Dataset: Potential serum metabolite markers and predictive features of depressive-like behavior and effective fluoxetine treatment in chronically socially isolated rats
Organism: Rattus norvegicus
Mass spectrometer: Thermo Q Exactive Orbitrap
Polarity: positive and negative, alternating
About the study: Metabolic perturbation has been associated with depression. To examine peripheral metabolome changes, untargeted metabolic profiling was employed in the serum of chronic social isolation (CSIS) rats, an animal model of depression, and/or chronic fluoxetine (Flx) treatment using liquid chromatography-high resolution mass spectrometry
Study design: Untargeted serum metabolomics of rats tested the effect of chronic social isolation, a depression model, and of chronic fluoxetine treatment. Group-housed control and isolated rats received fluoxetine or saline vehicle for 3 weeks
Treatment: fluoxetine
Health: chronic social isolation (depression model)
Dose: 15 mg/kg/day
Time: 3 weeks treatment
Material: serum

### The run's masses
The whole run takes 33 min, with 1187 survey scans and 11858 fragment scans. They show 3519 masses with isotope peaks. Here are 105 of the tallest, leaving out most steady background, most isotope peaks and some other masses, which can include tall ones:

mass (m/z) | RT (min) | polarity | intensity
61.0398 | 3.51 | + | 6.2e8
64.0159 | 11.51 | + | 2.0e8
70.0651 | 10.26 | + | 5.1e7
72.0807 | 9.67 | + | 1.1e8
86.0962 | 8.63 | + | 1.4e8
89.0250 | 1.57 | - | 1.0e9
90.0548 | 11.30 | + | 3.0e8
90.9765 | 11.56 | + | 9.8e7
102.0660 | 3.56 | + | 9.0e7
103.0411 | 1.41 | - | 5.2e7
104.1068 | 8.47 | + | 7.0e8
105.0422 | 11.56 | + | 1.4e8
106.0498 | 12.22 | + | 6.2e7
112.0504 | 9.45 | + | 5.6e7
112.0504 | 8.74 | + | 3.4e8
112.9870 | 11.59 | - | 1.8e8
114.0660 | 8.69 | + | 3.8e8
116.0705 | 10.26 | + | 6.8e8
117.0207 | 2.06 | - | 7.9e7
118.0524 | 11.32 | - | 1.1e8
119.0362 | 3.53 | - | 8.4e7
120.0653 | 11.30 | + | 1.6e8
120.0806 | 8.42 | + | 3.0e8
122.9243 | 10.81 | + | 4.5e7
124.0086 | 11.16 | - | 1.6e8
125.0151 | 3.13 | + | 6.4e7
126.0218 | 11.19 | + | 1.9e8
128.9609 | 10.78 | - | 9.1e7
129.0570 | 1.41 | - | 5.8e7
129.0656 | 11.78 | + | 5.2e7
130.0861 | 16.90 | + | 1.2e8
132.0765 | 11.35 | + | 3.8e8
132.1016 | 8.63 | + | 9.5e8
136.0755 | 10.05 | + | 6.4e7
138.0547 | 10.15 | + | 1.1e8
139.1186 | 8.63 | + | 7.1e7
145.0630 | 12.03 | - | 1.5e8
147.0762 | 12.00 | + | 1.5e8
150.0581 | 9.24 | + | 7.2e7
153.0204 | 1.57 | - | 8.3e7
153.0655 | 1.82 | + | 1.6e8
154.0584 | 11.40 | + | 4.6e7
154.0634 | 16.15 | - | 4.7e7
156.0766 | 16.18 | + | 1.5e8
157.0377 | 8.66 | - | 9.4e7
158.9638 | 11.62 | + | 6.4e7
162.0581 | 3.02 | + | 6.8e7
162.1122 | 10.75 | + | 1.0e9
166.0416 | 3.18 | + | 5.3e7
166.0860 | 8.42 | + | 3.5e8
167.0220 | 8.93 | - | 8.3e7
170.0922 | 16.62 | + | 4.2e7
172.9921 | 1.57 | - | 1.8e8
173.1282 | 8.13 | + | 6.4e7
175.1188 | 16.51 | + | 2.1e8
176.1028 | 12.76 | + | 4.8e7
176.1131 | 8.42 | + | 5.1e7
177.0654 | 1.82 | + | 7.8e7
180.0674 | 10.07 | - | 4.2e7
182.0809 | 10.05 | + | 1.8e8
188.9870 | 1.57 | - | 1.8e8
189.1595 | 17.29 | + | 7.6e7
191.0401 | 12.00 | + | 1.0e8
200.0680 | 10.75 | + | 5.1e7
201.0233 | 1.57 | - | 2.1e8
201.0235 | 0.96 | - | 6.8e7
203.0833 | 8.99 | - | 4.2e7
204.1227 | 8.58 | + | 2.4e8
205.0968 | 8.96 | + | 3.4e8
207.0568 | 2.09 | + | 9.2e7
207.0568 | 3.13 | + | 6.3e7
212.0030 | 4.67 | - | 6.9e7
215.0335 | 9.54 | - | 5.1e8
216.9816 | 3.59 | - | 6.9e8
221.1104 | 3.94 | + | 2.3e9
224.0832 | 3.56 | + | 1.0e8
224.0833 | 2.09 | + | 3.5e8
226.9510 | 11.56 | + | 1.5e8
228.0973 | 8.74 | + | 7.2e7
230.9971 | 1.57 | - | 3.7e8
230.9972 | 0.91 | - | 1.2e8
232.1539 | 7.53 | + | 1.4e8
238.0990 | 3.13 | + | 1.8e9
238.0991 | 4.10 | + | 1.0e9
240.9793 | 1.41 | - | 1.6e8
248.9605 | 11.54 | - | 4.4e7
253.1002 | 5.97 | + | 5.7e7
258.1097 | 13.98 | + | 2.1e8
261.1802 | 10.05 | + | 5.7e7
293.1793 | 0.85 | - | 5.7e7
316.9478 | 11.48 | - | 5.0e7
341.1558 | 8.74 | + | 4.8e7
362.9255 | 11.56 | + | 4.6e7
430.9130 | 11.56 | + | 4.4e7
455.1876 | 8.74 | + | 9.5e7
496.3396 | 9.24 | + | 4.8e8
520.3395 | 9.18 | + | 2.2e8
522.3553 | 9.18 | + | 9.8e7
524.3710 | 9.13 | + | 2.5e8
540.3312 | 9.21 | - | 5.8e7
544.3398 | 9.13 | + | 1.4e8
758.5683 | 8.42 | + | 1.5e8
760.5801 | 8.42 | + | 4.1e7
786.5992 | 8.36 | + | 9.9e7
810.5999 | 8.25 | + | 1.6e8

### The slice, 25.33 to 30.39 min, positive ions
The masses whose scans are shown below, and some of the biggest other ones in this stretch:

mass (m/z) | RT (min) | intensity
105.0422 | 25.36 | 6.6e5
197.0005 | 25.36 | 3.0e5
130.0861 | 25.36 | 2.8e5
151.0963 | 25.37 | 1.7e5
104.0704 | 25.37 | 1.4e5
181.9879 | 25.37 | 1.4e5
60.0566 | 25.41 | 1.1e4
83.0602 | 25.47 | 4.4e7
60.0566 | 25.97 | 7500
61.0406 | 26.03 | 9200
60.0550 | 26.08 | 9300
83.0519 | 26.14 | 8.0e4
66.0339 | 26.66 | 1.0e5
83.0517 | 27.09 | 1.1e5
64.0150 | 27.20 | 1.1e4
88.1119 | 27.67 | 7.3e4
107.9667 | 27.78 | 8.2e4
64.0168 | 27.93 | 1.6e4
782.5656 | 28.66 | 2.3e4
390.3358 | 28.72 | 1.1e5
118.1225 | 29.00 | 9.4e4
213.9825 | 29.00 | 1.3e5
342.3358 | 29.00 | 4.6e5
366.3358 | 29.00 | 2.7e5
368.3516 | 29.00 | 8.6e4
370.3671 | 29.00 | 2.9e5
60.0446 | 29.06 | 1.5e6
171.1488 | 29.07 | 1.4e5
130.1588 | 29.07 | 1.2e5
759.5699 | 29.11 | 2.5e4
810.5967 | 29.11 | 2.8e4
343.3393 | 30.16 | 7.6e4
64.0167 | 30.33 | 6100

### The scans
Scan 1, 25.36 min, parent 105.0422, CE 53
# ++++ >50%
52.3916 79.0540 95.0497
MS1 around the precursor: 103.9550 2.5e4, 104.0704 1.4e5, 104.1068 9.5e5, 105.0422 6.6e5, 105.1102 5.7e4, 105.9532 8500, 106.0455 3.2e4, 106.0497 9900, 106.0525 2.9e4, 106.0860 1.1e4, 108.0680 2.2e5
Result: Ion formula C4H6N2Na+; adduct and structure open. Another ion of the same compound would help confirm this.

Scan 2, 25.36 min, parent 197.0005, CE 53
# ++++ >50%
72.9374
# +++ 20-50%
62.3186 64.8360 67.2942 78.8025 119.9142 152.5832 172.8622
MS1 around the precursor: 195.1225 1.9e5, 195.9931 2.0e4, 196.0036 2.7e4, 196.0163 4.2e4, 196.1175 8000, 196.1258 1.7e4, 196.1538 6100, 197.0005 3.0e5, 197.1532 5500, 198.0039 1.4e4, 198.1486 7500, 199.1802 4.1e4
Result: Likely inorganic or metal-containing ion. This scan alone may not settle the call.

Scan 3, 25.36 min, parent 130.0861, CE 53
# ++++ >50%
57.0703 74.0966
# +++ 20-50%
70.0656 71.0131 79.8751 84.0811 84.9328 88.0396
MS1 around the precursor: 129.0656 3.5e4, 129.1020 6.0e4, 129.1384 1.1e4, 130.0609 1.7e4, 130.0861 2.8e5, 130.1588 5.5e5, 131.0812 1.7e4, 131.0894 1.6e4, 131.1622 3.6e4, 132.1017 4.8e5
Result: Ion C6H12NO2+, likely [M+H]+ of C6H11NO2; structure open. The spectrum may be mixed.
Ranked candidates for C6H11NO2 [M+H]+: 4% 2-iminohexanoic acid, CCCCC(=N)C(=O)O | 4% 2-imino-3-methylpentanoic acid, CCC(C)C(=N)C(=O)O | 3% Pipecolic acid, O=C(O)C1CCCCN1 | 89% other
Annotated peaks: 88.0396 C3H6NO2+ | 84.0811 C5H10N+ | 74.0966 C4H12N+ | 71.0131 C3H3O2+ | 70.0656 C4H8N+ | 57.0703 C4H9+

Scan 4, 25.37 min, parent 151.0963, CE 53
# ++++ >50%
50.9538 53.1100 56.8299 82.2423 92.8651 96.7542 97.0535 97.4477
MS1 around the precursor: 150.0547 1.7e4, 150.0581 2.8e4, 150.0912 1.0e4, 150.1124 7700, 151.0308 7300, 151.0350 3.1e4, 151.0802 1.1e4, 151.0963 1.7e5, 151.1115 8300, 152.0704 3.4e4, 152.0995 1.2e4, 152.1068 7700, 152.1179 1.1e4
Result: Ion C6H15O4+, likely [M+H]+ of C6H14O4; structure open. Much of the strong signal is not assigned to this ion.

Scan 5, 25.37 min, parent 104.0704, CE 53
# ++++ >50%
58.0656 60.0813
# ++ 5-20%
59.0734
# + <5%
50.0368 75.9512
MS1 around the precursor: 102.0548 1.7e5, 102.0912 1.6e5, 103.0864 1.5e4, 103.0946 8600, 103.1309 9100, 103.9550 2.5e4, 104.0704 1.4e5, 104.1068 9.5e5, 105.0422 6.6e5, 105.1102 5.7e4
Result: Ion C4H10NO2+, likely [M+H]+ of C4H9NO2; structure open. The spectrum may be mixed.
Annotated peaks: 60.0813 C3H10N+ | 58.0656 C3H8N+

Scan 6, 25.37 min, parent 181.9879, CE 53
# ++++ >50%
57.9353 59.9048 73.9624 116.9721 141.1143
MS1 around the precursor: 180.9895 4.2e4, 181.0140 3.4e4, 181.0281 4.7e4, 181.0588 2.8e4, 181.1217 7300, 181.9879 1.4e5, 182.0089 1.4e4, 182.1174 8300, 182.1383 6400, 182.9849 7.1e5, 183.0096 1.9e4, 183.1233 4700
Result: Likely inorganic or metal-containing ion.

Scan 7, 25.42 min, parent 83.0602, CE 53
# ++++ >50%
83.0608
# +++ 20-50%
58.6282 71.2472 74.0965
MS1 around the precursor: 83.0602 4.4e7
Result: Ion formula C4H7N2+; adduct and structure open. This scan alone may not settle the call.

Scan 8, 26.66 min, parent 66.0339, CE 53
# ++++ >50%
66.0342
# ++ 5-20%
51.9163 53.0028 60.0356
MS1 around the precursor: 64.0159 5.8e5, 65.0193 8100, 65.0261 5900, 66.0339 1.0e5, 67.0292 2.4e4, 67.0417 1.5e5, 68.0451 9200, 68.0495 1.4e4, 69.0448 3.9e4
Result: Ion formula probably C4H4N+. Another ion of the same compound would help confirm this.

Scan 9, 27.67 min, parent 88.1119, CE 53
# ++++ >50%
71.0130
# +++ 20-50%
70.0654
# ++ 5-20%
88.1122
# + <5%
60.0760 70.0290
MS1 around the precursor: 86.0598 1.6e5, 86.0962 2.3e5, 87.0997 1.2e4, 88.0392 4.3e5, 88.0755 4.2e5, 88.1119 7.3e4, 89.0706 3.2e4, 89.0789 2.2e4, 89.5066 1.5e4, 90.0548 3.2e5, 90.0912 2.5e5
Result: Ion formula probably C5H14N+. Much of the strong signal is not assigned to this ion. The spectrum may be mixed.

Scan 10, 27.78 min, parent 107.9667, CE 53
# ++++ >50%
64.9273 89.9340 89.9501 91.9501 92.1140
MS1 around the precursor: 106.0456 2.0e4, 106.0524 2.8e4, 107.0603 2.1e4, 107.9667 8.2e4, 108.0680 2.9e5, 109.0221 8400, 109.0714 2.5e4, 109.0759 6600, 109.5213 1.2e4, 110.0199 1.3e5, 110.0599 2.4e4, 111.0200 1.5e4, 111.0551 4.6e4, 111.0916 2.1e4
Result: Likely inorganic or metal-containing ion. The spectrum may be mixed.

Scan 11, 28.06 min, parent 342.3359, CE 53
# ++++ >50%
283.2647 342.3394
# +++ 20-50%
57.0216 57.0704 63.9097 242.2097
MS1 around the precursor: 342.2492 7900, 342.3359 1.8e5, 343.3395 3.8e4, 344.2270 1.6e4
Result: Ion formula C21H44NO2+; adduct and structure open.
Annotated peaks: 342.3394 C21H44NO2+ precursor | 283.2647 C18H35O2+ | 57.0704 C4H9+

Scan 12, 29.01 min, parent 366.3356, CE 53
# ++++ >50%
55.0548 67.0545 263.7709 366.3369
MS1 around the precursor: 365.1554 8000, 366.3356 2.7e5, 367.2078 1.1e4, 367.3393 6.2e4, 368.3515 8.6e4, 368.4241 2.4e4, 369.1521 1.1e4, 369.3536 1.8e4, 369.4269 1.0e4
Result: Ion formula C23H44NO2+; adduct and structure open.
Ranked candidates for C23H43NO2 [M+H]+: 24% CCCCCCCCC=CCCCCCCCC1=NC(CC)(CO)CO1 | 3% 5-[(cyclohexylamino)methyl]hexadec-9-enoic acid, CCCCCCC=CCCCC(CCCC(=O)O)CNC1CCCCC1 | 73% other
Annotated peaks: 366.3369 C23H44NO2+ precursor | 67.0545 C5H7+ | 55.0548 C4H7+

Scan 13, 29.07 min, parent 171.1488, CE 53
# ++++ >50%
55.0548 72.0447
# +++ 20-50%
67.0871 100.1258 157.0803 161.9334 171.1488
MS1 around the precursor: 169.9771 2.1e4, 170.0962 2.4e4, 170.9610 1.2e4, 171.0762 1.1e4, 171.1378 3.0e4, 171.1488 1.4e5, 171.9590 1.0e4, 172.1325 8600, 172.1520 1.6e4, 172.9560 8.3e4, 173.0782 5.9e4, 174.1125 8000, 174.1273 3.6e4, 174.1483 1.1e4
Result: Ion formula probably C9H19N2O+.
Ranked candidates for C9H18N2O [M+H]+: 17% 3-Cyclohexyl-1,1-dimethylurea, CN(C)C(=O)NC1CCCCC1 | 83% other
Annotated peaks: 171.1488 C9H19N2O+ precursor | 72.0447 C3H6NO+ | 55.0548 C4H7+

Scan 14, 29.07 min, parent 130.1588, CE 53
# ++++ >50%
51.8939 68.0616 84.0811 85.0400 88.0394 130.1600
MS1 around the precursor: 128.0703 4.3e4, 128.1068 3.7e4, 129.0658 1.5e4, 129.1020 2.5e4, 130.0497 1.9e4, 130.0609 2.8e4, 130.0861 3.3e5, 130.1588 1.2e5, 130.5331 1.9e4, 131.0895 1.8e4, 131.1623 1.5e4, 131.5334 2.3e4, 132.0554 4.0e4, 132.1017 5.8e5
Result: Ion formula probably C8H20N+. Much of the strong signal is not assigned to this ion. The spectrum may be mixed.

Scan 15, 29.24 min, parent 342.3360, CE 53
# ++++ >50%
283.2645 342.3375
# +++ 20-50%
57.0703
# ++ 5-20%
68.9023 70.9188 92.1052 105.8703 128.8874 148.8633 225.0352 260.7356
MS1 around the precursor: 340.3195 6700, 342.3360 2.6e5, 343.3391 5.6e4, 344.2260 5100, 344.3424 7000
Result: Ion formula probably C21H44NO2+.
Ranked candidates for C21H44NO2 [M]+: 28% hexadecanoylcholine, CCCCCCCCCCCCCCCC(=O)OCC[N+](C)(C)C | 72% other
Annotated peaks: 342.3375 C21H44NO2+ precursor | 283.2645 C18H35O2+ | 57.0703 C4H9+

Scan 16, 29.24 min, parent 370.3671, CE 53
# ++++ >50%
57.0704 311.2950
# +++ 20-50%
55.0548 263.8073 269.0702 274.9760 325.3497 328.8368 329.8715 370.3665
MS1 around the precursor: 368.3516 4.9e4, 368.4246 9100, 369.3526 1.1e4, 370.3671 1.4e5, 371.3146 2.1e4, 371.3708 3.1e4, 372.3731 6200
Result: Ion formula probably C23H48NO2+.

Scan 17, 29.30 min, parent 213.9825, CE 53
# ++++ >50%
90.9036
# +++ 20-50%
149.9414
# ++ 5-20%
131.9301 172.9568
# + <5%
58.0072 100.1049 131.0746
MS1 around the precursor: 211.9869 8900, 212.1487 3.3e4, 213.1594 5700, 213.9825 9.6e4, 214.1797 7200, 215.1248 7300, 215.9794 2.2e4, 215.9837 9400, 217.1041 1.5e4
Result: Likely inorganic or metal-containing ion.

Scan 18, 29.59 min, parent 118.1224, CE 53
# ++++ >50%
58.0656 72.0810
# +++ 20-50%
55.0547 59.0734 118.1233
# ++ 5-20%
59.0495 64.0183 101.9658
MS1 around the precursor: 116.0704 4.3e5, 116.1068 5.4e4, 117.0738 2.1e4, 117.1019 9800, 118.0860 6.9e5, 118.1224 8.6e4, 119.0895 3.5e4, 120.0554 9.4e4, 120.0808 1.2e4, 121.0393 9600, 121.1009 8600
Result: Ion formula C6H16NO+; adduct and structure open. Class: Organonitrogen compounds.
Ranked candidates for C6H16NO [M]+: 10% 2-methylcholine, CC(O)C[N+](C)(C)C | 90% other
Annotated peaks: 118.1233 C6H16NO+ precursor | 72.0810 C4H10N+ | 59.0495 C3H7O+ | 58.0656 C3H8N+ | 55.0547 C4H7+

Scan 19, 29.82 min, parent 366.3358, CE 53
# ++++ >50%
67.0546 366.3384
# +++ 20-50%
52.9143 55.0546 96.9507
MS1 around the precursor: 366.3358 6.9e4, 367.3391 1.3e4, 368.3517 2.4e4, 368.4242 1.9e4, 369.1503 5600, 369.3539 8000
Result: Ion formula C23H44NO2+; adduct and structure open.
Annotated peaks: 366.3384 C23H44NO2+ precursor | 67.0546 C5H7+ | 55.0546 C4H7+

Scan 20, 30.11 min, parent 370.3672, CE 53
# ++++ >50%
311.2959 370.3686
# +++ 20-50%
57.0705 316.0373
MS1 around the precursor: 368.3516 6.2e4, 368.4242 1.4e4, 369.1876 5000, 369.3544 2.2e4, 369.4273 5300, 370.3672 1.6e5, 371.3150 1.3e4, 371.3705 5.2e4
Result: Ion formula C23H48NO2+; adduct and structure open.
Annotated peaks: 370.3686 C23H48NO2+ precursor | 311.2959 C20H39O2+ | 57.0705 C4H9+

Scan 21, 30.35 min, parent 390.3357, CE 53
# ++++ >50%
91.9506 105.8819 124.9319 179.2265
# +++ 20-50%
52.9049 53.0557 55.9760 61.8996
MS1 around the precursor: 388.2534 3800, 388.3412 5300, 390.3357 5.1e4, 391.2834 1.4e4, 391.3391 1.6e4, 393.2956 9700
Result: Ion formula C25H44NO2+; adduct and structure open. This scan alone may not settle the call. Much of the strong signal is not assigned to this ion.

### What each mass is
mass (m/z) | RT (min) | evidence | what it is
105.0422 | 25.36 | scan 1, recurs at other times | probably C4H6N2Na+ (perhaps background, or a peak's tail)
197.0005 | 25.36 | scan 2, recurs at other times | probably an inorganic or metal-containing ion (perhaps background, or a peak's tail)
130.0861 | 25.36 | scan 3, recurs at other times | probably C6H11NO2 [M+H]+ (the spectrum may be mixed) (perhaps background, or a peak's tail)
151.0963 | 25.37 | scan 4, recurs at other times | probably C6H14O4 [M+H]+ (the spectrum may be mixed) (perhaps background, or a peak's tail)
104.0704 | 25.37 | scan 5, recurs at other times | probably C4H9NO2 [M+H]+ (the spectrum may be mixed) (perhaps background, or a peak's tail)
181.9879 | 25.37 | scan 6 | probably an inorganic or metal-containing ion
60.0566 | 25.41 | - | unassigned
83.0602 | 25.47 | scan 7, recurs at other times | probably C4H7N2+ (perhaps background, or a peak's tail)
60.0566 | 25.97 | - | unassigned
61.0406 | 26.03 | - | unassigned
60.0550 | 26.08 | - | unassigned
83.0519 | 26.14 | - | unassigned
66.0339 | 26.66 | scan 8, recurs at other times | tentatively C4H4N+ (perhaps background, or a peak's tail)
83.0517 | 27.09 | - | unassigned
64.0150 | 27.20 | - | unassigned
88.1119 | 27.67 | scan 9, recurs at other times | tentatively C5H14N+ (the spectrum may be mixed) (perhaps background, or a peak's tail)
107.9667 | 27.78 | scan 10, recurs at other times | probably an inorganic or metal-containing ion (perhaps background, or a peak's tail)
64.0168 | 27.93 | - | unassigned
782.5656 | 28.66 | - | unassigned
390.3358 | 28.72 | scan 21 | probably C25H44NO2+ (the spectrum may be mixed)
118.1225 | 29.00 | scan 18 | C6H16NO+
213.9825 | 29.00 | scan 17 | probably an inorganic or metal-containing ion
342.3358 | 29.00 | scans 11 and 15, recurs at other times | C21H44NO2+ (perhaps background, or a peak's tail)
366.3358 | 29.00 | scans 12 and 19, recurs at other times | C23H44NO2+ (perhaps background, or a peak's tail)
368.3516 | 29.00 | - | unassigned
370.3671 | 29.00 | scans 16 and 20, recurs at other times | tentatively C23H48NO2+ (perhaps background, or a peak's tail)
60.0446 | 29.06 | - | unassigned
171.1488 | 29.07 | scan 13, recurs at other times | tentatively C9H19N2O+ (perhaps background, or a peak's tail)
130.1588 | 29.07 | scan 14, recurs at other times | tentatively C8H20N+ (the spectrum may be mixed) (perhaps background, or a peak's tail)
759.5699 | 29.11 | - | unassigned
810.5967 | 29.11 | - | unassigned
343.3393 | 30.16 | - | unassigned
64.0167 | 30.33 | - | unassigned